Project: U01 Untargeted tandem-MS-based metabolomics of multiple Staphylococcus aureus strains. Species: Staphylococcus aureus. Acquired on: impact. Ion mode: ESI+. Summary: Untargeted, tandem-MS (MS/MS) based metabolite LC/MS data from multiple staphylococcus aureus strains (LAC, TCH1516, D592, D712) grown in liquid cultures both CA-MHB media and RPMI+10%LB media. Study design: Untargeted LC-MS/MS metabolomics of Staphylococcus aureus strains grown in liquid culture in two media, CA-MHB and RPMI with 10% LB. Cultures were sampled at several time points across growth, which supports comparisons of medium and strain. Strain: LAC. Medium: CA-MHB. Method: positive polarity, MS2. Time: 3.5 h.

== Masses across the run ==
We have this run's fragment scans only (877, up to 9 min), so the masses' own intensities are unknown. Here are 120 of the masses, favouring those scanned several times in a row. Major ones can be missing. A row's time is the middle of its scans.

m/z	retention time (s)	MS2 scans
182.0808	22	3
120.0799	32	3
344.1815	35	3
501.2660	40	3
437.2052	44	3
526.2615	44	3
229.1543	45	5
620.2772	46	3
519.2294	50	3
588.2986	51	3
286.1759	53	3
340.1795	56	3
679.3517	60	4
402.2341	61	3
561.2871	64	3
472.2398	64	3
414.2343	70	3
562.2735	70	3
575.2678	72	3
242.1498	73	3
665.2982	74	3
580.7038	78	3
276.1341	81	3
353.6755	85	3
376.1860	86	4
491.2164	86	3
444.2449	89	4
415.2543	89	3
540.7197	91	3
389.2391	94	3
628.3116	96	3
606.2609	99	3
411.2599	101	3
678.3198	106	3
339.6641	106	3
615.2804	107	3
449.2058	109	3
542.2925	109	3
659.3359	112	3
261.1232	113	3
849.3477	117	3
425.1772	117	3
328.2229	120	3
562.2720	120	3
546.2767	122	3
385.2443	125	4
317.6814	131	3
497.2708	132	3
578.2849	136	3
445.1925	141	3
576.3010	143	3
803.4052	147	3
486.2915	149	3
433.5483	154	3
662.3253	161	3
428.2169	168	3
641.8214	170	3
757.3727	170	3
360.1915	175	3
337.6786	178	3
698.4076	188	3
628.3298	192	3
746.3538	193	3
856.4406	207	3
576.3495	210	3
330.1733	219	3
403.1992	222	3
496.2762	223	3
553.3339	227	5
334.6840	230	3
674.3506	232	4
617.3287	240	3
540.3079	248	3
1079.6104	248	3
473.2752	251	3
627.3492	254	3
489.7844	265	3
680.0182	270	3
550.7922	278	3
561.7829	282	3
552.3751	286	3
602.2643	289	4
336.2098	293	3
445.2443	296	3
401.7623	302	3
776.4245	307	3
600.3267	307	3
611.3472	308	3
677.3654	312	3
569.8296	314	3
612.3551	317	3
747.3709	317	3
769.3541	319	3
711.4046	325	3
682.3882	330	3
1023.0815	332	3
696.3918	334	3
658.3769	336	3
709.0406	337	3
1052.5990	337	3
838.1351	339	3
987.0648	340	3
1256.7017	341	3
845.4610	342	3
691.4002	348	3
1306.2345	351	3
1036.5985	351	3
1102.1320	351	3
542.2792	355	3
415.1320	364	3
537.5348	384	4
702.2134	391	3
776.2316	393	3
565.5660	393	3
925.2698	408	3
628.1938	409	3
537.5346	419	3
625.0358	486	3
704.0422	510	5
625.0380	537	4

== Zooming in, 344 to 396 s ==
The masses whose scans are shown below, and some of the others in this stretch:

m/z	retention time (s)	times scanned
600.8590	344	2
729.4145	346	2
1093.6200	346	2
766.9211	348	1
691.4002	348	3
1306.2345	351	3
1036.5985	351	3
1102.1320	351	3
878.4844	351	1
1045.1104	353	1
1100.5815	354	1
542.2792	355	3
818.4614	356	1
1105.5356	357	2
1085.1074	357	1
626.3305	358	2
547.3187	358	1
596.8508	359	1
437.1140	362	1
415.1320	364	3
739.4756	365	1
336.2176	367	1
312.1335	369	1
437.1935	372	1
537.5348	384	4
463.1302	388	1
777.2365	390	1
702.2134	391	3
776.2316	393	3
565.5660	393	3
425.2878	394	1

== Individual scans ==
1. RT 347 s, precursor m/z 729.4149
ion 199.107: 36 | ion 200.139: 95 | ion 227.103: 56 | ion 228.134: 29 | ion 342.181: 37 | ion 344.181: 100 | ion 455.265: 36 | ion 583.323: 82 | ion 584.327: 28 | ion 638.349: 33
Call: Mass differences fit C3H9NO2 to 638.349. Formula: undetermined. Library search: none.

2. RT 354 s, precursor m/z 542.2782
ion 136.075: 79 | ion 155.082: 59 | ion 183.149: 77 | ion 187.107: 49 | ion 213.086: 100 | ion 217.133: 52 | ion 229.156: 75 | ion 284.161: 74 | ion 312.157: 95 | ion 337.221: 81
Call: Formula: undetermined. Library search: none.

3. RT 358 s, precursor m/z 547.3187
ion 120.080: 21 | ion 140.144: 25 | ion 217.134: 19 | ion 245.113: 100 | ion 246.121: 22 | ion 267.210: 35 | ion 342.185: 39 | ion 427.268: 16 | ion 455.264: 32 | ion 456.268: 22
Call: By mass alone: 140.144 C9H18N+, 120.080 C8H10N+. Often a marker: 120.080 (phenylalanine immonium); isomers are possible. Formula: undetermined. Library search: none.

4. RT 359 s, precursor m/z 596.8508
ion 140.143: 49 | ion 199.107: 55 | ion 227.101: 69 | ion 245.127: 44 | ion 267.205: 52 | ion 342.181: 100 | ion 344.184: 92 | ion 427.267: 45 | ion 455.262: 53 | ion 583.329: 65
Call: By mass alone: 140.143 C9H18N+. Formula: undetermined. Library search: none.

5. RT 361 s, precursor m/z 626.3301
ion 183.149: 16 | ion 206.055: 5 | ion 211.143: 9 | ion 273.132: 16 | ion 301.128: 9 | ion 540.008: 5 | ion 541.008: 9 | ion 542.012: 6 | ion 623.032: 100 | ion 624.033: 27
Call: Ion C31H44N7O7+, likely [M+H]+ of C31H43N7O7; structure open. Some main peaks are unassigned, so the spectrum may be mixed.

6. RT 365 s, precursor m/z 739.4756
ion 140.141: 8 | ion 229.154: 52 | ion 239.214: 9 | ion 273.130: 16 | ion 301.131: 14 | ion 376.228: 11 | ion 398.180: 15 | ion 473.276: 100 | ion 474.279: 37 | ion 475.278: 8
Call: Ion C40H63N6O7+, likely [M+H]+ of C40H62N6O7; structure open. A better scan would help confirm this. Estimated probability 0.80.
Peak formulas, by exact mass:
  m/z 229.154 C11H21N2O3+
  m/z 301.131 C20H17N2O+
  m/z 398.180 C20H24N5O4+

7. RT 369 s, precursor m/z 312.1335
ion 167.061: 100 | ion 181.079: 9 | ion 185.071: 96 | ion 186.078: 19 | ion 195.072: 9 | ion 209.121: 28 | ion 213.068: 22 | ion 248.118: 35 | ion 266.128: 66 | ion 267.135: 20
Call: [M+H]+ of C17H17N3O3; best candidate, uncertain: CC(C)C(NC(=O)c1cc2c(cn1)[nH]c1ccccc12)C(=O)O. Estimated probability 0.55.
Peak formulas, by exact mass:
  m/z 167.061 C11H7N2+
  m/z 185.071 C11H9N2O+
  m/z 248.118 C16H14N3+ (CH2O2 + H2O lost)
  m/z 266.128 C16H16N3O+ (CH2O2 lost)
Chance of each structure for C17H17N3O3 [M+H]+:
  CC(C)C(NC(=O)c1cc2c(cn1)[nH]c1ccccc12)C(=O)O: 55%
  CC(C)C(NC(=O)c1nccc2c1[nH]c1ccccc12)C(=O)O (in silico): 5%
  none of these: 40%

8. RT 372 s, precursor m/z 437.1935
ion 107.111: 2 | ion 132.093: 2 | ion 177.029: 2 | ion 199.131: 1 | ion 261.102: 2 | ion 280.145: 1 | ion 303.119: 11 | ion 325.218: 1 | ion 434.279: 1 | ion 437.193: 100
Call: Ion C24H30NaO6+, likely [M+Na]+ of C24H30O6; structure open. A better scan would help confirm this. Estimated probability 0.91.
Chance of each structure for C24H30O6 [M+Na]+:
  Dimethyldibenzylidene sorbitol, Cc1ccc(C2OC3COC(c4ccc(C)c(C)c4)OC3C(C(O)CO)O2)cc1C: 21%
  CCc1ccc(C2OC3COC(c4ccc(CC)cc4)OC3C(C(O)CO)O2)cc1: 5%
  Cc1ccc(C2OC3COC(c4ccc(C)cc4C)OC3C(C(O)CO)O2)c(C)c1: 4%
  Cc1ccc(C2OCC(C3OC(c4ccc(C)c(C)c4)OC3C(O)CO)O2)cc1C: 4%
  none of these: 66%

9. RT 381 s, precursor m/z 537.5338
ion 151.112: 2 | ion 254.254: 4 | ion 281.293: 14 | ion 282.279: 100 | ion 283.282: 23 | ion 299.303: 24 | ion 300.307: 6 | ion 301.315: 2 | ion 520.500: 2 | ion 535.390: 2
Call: [M+H]+ of C34H68N2O2; a weak lead is N-[2-(hexadecanoylamino)ethyl]hexadecanamide, CCCCCCCCCCCCCCCC(=O)NCCNC(=O)CCCCCCCCCCCCCCC or something close to it. Estimated probability 0.59. Likely class: Fatty Acyls. A better scan would help confirm this.
Peak formulas, by exact mass:
  m/z 281.293 C18H37N2+
  m/z 282.279 C18H36NO+
  m/z 299.303 C18H39N2O+

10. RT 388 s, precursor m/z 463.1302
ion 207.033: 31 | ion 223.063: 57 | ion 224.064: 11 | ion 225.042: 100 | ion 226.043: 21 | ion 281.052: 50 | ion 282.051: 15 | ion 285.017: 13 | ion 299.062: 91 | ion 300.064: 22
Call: Formula: undetermined. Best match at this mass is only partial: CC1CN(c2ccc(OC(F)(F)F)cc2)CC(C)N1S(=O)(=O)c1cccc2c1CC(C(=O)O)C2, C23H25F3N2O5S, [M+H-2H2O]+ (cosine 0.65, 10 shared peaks).

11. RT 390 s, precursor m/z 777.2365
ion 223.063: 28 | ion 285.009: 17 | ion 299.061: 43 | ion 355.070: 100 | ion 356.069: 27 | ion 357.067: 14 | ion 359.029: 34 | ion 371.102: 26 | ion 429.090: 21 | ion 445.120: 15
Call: Reads as siloxane background ion. Estimated probability 0.95.

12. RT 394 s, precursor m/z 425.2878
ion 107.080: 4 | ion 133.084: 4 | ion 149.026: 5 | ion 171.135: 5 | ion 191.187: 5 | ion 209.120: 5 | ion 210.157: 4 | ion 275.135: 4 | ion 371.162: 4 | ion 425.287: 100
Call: Tentative composition C19H41N2O8+. A better scan would help confirm this.

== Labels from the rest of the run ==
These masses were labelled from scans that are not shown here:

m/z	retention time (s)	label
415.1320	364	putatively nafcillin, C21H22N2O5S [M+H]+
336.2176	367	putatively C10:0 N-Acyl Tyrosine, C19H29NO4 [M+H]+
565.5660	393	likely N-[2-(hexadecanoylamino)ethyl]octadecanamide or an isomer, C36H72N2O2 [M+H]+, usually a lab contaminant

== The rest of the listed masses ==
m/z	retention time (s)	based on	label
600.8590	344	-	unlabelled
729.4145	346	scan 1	unlabelled
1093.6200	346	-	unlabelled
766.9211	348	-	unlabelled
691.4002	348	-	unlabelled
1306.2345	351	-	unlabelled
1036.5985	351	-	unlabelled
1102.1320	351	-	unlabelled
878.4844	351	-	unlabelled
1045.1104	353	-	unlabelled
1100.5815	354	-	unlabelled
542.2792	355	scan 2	unlabelled
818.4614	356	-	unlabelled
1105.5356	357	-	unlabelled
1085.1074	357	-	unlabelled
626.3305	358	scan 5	probably C31H43N7O7 [M+H]+ (the spectrum may be mixed)
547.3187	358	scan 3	unlabelled
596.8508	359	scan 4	unlabelled
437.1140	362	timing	probably [M+Na]+ of the molecule that gives 415.1320 (putatively nafcillin)
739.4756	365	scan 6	probably C40H62N6O7 [M+H]+
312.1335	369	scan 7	tentatively CC(C)C(NC(=O)c1cc2c(cn1)[nH]c1ccccc12)C(=O)O, C17H17N3O3 [M+H]+
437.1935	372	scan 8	probably C24H30O6 [M+Na]+
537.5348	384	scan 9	tentatively N-[2-(hexadecanoylamino)ethyl]hexadecanamide or an isomer, C34H68N2O2 [M+H]+, usually a lab contaminant
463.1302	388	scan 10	unlabelled
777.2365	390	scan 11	probably a siloxane background ion
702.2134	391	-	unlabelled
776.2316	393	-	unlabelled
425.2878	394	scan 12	tentatively C19H41N2O8+

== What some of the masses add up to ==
- At 364 s, 2 masses probably come from one molecule, putatively nafcillin (C21H22N2O5S): 415.1320 [M+H]+ and 437.1140 [M+Na]+.